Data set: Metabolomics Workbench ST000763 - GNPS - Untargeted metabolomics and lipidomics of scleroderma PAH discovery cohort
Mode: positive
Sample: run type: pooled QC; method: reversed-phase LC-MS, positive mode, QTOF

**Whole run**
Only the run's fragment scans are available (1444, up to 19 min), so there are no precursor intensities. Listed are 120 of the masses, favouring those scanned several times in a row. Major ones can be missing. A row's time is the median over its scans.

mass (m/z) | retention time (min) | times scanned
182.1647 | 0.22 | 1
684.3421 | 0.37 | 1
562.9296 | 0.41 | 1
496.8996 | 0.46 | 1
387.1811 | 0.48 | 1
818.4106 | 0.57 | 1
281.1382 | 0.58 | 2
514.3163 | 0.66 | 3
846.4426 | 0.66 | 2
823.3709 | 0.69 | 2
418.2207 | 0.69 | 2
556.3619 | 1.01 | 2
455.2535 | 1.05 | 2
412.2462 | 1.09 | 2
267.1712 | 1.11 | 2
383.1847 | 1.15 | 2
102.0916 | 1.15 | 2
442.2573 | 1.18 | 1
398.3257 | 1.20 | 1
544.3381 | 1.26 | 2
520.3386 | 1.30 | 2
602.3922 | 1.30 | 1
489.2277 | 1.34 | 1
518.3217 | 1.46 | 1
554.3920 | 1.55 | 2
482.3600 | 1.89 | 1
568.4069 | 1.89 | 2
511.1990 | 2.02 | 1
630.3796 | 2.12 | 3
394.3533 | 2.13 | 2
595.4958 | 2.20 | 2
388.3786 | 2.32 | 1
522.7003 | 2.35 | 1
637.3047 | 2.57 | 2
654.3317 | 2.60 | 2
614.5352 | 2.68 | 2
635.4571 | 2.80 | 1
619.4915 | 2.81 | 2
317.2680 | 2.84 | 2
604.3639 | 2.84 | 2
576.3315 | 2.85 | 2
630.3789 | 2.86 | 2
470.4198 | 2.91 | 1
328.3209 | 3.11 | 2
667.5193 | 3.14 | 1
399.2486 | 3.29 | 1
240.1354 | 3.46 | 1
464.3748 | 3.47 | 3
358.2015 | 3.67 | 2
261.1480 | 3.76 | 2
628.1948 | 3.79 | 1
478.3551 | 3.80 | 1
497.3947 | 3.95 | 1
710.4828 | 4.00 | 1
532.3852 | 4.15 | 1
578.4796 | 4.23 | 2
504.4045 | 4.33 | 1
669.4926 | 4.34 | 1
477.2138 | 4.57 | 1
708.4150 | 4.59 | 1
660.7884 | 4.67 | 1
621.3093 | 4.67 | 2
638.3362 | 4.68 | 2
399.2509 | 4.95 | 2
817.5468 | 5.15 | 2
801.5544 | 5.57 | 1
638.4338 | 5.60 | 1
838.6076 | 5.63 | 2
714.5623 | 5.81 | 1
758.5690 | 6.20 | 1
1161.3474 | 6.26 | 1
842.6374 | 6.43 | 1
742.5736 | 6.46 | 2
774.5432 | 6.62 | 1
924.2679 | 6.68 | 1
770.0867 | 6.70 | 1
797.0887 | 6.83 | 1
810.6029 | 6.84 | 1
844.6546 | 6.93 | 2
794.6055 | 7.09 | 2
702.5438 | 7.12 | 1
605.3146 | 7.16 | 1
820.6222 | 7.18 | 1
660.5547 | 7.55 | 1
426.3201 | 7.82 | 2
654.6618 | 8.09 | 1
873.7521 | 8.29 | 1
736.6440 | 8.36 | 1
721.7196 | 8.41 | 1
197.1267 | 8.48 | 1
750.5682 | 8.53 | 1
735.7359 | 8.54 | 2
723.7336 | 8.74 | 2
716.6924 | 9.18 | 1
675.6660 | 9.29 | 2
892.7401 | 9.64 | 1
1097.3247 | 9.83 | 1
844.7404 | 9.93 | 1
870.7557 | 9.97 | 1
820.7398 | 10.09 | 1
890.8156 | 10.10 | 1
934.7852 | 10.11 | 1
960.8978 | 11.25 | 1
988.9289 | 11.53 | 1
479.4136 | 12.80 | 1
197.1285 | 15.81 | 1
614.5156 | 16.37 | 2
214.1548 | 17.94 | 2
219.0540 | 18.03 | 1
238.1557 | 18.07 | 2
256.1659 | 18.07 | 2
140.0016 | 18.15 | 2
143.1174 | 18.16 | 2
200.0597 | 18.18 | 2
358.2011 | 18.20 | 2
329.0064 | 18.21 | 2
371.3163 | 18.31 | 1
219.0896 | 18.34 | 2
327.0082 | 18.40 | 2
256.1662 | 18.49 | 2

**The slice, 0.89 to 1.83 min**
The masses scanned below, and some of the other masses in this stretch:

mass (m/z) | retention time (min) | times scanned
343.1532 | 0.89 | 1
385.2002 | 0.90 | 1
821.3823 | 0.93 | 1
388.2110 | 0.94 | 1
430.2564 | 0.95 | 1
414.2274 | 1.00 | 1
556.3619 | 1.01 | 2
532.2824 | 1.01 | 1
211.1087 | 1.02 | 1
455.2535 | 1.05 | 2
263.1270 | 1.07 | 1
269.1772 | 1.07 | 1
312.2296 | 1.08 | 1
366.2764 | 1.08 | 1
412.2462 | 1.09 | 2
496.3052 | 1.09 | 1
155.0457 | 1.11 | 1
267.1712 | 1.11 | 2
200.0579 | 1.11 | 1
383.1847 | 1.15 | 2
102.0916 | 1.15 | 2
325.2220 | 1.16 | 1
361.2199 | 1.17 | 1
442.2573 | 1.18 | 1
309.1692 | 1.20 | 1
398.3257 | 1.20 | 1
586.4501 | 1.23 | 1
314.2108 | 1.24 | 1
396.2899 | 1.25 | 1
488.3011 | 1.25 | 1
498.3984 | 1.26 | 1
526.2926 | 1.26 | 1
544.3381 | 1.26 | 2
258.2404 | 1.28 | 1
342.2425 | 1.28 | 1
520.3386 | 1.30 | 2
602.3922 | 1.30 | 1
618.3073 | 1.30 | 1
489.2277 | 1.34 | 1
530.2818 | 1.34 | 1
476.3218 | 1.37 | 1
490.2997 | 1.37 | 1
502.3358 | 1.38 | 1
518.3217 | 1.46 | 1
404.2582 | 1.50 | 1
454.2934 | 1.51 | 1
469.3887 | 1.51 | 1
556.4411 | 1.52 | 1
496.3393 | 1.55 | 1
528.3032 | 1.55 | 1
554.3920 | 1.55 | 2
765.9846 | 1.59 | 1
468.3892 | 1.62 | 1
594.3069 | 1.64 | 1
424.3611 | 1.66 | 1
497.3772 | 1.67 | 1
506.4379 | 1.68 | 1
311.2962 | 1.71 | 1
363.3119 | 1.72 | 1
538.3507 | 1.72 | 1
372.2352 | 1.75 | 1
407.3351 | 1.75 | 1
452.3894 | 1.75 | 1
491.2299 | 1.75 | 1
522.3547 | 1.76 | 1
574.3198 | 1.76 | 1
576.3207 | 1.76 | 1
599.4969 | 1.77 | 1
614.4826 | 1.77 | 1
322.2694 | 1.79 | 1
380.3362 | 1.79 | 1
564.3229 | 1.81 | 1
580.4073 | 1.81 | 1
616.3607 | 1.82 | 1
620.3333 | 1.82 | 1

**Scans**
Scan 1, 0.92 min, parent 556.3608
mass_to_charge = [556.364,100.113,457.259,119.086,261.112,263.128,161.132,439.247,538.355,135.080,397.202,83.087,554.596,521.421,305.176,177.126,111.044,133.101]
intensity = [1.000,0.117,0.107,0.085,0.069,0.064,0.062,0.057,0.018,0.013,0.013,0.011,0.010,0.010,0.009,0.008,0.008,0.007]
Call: Tentative formulas, best first: C33H50NO6+, score 0.18. Small ions: 161.132 C12H17+, 133.101 C10H13+, 119.086 C9H11+, 100.113 C6H14N+, 83.087 C6H11+.

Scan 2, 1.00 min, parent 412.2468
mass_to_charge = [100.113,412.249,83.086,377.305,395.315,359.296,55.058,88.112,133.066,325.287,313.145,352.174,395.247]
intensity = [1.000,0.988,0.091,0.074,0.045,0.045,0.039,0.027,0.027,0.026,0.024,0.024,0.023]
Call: Small ions: 100.113 C6H14N+, 83.086 C6H11+.

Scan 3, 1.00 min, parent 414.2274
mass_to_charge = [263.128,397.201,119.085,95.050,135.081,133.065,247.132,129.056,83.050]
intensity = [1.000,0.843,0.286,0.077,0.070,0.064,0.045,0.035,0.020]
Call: Ion C24H32NO5+, likely [M+NH4]+ of C24H28O5; structure open.
Peaks:
- 95.050 C6H7O+
- 119.085 C9H11+
- 133.065 C9H9O+
- 135.081 C9H11O+
- 247.132 C15H19O3+
- 263.128 C15H19O4+
- 397.201 C24H29O5+ (loss of NH3)

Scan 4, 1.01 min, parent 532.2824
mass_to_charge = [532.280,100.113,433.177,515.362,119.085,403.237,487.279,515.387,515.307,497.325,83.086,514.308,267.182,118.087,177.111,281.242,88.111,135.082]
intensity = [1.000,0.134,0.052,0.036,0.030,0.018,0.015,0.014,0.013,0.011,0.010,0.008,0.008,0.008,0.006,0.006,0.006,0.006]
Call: Small ions: 118.087 C5H12NO2+, 100.113 C6H14N+, 83.086 C6H11+.

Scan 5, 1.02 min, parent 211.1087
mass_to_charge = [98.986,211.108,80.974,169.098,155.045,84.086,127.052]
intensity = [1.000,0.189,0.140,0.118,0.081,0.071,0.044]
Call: The ion is C8H20O4P+. A better scan would help confirm this. Some main peaks are unassigned, so the spectrum may be mixed.

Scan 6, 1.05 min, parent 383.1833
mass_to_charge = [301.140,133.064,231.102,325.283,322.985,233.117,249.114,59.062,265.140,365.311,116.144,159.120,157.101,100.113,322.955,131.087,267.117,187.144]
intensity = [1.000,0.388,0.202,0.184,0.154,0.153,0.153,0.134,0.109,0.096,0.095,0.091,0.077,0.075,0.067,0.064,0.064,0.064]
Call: Best ion formula, uncertain: C21H28NaO5+.
Peaks:
- 131.087 C10H11+
- 133.064 C9H9O+
- 157.101 C12H13+
- 231.102 C14H15O3+
- 249.114 C14H17O4+
- 265.140 C13H22NaO4+
- 301.140 C16H22NaO4+ (loss of C5H6O)

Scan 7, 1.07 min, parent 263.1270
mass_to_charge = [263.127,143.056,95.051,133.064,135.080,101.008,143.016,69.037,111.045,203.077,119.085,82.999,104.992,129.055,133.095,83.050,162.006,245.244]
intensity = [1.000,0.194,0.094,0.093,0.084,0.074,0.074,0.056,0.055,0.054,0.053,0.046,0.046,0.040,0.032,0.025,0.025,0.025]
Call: The ion is C15H19O4+. A better scan would help confirm this.

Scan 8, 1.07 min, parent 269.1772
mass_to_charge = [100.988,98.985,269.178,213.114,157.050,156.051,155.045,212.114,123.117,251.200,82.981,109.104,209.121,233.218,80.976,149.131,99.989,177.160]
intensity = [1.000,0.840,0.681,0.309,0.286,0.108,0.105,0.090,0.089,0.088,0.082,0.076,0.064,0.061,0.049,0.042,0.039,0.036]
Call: Mass differences fit C4H8 to 213.114. Small ions: 123.117 C9H15+.

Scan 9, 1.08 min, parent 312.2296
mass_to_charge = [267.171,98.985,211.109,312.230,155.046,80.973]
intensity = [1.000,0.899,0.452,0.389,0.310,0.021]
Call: Ion C14H35NO4P+, likely [M+NH4]+ of C14H31O4P; structure open. Class: Organic phosphoric acids and derivatives.
Chance of each structure for C14H31O4P [M+NH4]+:
- 11% dibutyl hexyl phosphate, CCCCCCOP(=O)(OCCCC)OCCCC
- 4% butyl ethyl octyl phosphate, CCCCCCCCOP(=O)(OCC)OCCCC
- 85% something else
Peaks:
- 98.985 H4O4P+
- 155.046 C4H12O4P+
- 211.109 C8H20O4P+
- 267.171 C12H28O4P+ (loss of C2H7N)
- 312.230 C14H35NO4P+ (precursor)

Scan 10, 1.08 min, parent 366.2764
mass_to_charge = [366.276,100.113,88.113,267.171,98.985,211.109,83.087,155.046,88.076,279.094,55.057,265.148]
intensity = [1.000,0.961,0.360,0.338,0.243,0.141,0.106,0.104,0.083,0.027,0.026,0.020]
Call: Best ion formula, uncertain: C18H41NO4P+. Class: Organic phosphoric acids and derivatives.
Peaks:
- 83.087 C6H11+
- 88.076 C4H10NO+
- 88.113 C5H14N+
- 98.985 H4O4P+
- 100.113 C6H14N+
- 155.046 C4H12O4P+
- 211.109 C8H20O4P+
- 267.171 C12H28O4P+ (loss of C6H13N)
- 366.276 C18H41NO4P+ (precursor)

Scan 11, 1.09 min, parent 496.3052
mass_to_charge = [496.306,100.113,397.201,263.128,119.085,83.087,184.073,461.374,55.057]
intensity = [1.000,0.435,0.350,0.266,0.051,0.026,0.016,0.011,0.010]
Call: Tentative formulas, best first: C30H42NO5+, score 0.51; C23H47NO8P+, score 0.29. Assuming C30H42NO5+: assigned ions: 397.201 C24H29O5+, 263.128 C15H19O4+, 119.085 C9H11+, 100.113 C6H14N+.

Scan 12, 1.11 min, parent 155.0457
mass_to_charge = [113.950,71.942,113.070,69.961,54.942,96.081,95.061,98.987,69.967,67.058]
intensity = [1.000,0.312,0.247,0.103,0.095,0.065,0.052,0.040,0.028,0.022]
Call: Likely inorganic or metal-containing ion.

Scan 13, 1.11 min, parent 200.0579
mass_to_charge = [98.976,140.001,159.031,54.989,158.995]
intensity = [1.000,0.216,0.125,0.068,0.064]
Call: Likely calcium adduct ion: CaC7H14NO3+.

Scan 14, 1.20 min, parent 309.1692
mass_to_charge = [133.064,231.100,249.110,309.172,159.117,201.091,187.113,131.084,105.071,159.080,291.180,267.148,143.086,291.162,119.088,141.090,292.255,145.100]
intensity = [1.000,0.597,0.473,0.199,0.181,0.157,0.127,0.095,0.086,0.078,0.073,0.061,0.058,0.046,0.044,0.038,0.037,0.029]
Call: Best ion formula, uncertain: C17H25O5+.
Peaks:
- 133.064 C9H9O+
- 143.086 C11H11+
- 159.080 C11H11O+
- 159.117 C12H15+
- 187.113 C13H15O+
- 231.100 C14H15O3+
- 249.110 C14H17O4+ (loss of C3H8O)
- 291.162 C17H23O4+ (loss of H2O)
- 309.172 C17H25O5+ (precursor)

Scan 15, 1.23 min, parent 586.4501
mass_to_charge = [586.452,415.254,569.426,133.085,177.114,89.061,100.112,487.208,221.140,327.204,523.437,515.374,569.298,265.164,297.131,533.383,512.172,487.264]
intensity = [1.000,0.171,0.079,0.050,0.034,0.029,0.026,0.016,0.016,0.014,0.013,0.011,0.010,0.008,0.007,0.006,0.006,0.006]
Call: Ion C29H64NO10+, likely [M+NH4]+ of C29H60O10; structure open. Class: Organooxygen compounds.
Chance of each structure for C29H60O10 [M+NH4]+:
- 24% CCCCCCCCCCCOCCOCCOCCOCCOCCOCCOCCOCCOCCO
- 5% CCCCCCCCCC(C)OCCOCCOCCOCCOCCOCCOCCOCCOCCO (in silico)
- 71% something else
Peaks:
- 133.085 C6H13O3+
- 221.140 C10H21O5+
- 265.164 C12H25O6+
- 415.254 C18H39O10+
- 569.426 C29H61O10+ (loss of NH3)
- 586.452 C29H64NO10+ (precursor)

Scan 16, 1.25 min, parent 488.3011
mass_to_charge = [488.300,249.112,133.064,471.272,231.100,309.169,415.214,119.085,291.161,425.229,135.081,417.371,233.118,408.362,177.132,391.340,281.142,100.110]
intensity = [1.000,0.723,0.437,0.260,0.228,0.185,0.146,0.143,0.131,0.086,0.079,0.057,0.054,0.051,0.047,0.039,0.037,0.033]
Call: Best ion formula, uncertain: C28H42NO6+.
Peaks:
- 119.085 C9H11+
- 133.064 C9H9O+
- 135.081 C9H11O+
- 231.100 C14H15O3+
- 233.118 C14H17O3+
- 249.112 C14H17O4+
- 291.161 C17H23O4+
- 309.169 C17H25O5+
- 415.214 C24H31O6+ (loss of C4H11N)
- 471.272 C28H39O6+ (loss of NH3)
- 488.300 C28H42NO6+ (precursor)

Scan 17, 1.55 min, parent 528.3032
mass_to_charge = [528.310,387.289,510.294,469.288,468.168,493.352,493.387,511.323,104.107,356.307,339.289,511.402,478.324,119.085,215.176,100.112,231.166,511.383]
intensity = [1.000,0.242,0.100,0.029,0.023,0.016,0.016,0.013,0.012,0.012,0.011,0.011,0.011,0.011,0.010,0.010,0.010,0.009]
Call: Mass differences fit H2O to 510.294. Small ions: 104.107 C5H14NO+.

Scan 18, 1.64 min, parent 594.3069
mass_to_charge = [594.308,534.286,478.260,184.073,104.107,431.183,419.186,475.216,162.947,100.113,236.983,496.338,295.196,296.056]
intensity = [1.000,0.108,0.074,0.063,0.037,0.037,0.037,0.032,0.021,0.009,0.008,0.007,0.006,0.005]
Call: Mass differences fit C2H4O2 to 534.286. Small ions: 104.107 C5H14NO+, 100.113 C6H14N+.

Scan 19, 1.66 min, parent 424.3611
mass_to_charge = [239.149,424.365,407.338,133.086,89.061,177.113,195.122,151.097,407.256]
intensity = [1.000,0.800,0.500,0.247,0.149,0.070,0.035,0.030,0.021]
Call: [M+NH4]+ of C22H46O6; a weak lead is Laureth-5, CCCCCCCCCCCCOCCOCCOCCOCCOCCO or something close to it. Class: Organooxygen compounds. A better scan would help confirm this.
Peaks:
- 239.149 C10H23O6+
- 407.338 C22H47O6+ (loss of NH3)
- 424.365 C22H50NO6+ (precursor)

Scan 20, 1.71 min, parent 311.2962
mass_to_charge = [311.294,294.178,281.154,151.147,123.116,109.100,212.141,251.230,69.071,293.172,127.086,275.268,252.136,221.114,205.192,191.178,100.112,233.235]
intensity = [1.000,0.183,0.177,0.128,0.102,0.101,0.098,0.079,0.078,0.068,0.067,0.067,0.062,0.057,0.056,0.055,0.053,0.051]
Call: Small ions: 100.112 C6H14N+.

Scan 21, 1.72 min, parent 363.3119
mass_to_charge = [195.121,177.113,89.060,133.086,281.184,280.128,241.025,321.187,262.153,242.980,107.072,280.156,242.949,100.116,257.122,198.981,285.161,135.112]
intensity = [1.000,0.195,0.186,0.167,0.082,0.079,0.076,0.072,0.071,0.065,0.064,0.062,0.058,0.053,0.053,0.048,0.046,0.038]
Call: The ion is C20H43O5+. A better scan would help confirm this.

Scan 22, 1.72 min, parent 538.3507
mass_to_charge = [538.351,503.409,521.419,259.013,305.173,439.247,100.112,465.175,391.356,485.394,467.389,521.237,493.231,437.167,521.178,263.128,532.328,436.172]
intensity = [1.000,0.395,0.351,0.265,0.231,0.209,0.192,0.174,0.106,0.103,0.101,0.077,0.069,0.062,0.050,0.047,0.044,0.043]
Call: Small ions: 100.112 C6H14N+.

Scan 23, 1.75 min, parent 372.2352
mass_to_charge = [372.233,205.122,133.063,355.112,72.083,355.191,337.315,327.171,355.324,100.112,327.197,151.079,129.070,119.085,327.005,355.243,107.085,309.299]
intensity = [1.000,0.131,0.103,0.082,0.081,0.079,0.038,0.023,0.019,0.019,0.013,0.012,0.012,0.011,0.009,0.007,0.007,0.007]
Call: Small ions: 129.070 C10H9+, 119.085 C9H11+, 100.112 C6H14N+.

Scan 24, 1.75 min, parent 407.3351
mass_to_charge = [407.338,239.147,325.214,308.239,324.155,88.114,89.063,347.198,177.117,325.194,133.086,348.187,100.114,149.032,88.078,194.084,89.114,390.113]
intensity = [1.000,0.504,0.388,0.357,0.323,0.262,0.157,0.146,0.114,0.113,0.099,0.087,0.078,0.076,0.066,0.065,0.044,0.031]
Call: The ion is C22H47O6+. A better scan would help confirm this.

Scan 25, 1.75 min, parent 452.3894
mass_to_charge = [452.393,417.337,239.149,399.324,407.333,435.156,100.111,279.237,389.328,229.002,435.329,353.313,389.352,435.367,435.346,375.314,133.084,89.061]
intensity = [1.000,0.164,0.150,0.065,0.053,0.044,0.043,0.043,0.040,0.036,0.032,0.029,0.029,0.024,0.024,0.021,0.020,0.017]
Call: Mass differences fit C2H7N to 407.333. Small ions: 100.111 C6H14N+.

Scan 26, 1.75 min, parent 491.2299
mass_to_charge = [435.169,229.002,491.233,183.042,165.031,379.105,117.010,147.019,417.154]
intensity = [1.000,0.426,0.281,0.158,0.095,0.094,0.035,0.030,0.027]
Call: Best ion formula, uncertain: C23H41O7P2+. Class: Benzene and substituted derivatives.
Peaks:
- 165.031 C5H10O4P+
- 229.002 C5H11O6P2+
- 379.105 C15H25O7P2+
- 435.169 C19H33O7P2+ (loss of C4H8)
- 491.233 C23H41O7P2+ (precursor)

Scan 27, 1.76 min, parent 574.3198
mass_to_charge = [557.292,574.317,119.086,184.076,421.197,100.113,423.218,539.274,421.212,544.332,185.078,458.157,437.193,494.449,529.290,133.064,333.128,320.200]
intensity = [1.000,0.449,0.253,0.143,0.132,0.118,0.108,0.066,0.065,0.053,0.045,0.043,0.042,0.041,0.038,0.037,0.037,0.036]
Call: Mass differences fit NH3 to 557.292. Small ions: 119.086 C9H11+, 100.113 C6H14N+.

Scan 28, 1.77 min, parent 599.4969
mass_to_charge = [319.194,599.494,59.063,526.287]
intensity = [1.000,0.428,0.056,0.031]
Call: Tentative formulas, best first: C41H63N2O+, score 0.08.

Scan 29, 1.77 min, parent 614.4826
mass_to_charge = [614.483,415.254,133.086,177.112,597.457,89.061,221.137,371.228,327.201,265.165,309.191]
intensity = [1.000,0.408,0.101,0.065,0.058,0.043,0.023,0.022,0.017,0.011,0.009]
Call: Ion C31H68NO10+, likely [M+NH4]+ of C31H64O10; structure open.
Chance of each structure for C31H64O10 [M+NH4]+:
- 5% CCCCCCCCCCCCCOCCOCCOCCOCCOCCOCCOCCOCCOCCO
- 5% CCCCCCCC(CCCCC)OCCOCCOCCOCCOCCOCCOCCOCCOCCO
- 3% CCCCCCCCCCCC(C)OCCOCCOCCOCCOCCOCCOCCOCCOCCO (in silico)
- 87% something else
Peaks:
- 89.061 C4H9O2+
- 133.086 C6H13O3+
- 177.112 C8H17O4+
- 221.137 C10H21O5+
- 327.201 C14H31O8+
- 371.228 C16H35O9+
- 415.254 C18H39O10+
- 597.457 C31H65O10+ (loss of NH3)
- 614.483 C31H68NO10+ (precursor)

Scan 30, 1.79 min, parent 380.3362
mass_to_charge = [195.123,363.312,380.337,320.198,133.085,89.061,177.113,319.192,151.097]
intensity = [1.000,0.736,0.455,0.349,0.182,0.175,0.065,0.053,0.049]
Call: [M+NH4]+ of C20H42O5; probably 3,6,9,12-Tetraoxatetracosan-1-ol, CCCCCCCCCCCCOCCOCCOCCOCCO or a near isomer. Class: Organooxygen compounds.
Peaks:
- 151.097 C6H15O4+
- 195.123 C8H19O5+
- 363.312 C20H43O5+ (loss of NH3)
- 380.337 C20H46NO5+ (precursor)

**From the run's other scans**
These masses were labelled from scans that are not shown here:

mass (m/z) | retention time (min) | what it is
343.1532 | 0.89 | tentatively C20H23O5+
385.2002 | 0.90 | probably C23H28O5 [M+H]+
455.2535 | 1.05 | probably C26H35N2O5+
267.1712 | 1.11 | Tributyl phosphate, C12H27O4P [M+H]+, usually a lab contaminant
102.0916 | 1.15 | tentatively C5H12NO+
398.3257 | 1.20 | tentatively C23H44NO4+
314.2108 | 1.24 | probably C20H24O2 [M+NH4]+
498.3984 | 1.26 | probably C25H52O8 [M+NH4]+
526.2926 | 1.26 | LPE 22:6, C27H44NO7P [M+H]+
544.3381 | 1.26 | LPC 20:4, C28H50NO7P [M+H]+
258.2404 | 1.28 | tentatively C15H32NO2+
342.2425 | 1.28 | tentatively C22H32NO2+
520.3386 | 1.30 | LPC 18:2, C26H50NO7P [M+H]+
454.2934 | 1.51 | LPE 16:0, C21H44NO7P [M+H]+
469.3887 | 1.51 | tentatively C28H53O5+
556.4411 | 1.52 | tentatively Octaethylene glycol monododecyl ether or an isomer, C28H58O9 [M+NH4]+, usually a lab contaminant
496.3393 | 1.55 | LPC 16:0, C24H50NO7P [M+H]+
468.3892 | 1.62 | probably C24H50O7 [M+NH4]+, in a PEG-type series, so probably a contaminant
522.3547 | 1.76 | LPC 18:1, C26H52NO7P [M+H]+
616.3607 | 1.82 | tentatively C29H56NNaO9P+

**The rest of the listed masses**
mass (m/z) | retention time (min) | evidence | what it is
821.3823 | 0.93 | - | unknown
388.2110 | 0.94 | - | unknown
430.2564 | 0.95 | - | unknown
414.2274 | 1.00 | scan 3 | probably C24H28O5 [M+NH4]+
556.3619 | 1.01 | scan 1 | unknown
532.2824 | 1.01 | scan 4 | unknown
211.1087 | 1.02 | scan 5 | probably C8H20O4P+ (the spectrum may be mixed)
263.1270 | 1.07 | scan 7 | probably C15H19O4+
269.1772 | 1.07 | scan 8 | unknown
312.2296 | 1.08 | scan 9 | probably C14H31O4P [M+NH4]+
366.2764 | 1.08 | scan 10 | tentatively C18H41NO4P+
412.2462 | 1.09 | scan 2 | unknown
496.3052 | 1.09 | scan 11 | unknown
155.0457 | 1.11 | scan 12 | probably an inorganic or metal-containing ion
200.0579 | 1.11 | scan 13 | probably a calcium adduct ion
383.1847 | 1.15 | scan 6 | tentatively C21H28NaO5+
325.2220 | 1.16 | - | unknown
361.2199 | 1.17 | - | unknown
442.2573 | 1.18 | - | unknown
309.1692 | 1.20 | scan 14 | tentatively C17H25O5+
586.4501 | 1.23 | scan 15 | probably C29H60O10 [M+NH4]+
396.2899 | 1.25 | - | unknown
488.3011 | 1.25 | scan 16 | tentatively C28H42NO6+
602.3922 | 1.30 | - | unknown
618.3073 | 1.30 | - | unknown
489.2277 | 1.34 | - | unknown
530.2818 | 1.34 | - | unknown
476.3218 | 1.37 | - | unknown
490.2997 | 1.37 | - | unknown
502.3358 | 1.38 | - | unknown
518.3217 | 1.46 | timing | probably [M+Na]+ of the molecule that gives 496.3393 (LPC 16:0)
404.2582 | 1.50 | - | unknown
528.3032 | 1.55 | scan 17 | unknown
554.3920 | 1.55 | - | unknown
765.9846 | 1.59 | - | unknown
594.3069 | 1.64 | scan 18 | unknown
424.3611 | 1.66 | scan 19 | tentatively Laureth-5 or an isomer, C22H46O6 [M+NH4]+, usually a lab contaminant
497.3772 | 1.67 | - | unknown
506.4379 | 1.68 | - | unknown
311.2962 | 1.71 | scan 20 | unknown
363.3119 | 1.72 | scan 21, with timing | probably [M+H]+ of the molecule that gives 380.3362 (likely 3,6,9,12-Tetraoxatetracosan-1-ol or an isomer), usually a lab contaminant
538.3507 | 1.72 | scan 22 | unknown
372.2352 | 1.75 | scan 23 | unknown
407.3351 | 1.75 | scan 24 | probably C22H47O6+
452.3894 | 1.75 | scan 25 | unknown
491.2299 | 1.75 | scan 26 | tentatively C23H41O7P2+
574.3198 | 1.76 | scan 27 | unknown
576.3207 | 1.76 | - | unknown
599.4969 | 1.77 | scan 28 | unknown
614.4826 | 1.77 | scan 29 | probably C31H64O10 [M+NH4]+
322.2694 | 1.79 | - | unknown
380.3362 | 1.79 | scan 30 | likely 3,6,9,12-Tetraoxatetracosan-1-ol or an isomer, C20H42O5 [M+NH4]+, usually a lab contaminant
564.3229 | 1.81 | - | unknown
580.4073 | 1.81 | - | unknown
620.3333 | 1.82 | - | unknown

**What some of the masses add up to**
- At 1.55 min, 2 masses probably come from one molecule, LPC 16:0 (C24H50NO7P): 496.3393 [M+H]+ and 518.3217 [M+Na]+.
- At 1.79 min, 2 masses probably come from one molecule, likely 3,6,9,12-Tetraoxatetracosan-1-ol or an isomer (C20H42O5), usually a lab contaminant: 380.3362 [M+NH4]+ and 363.3119 [M+H]+.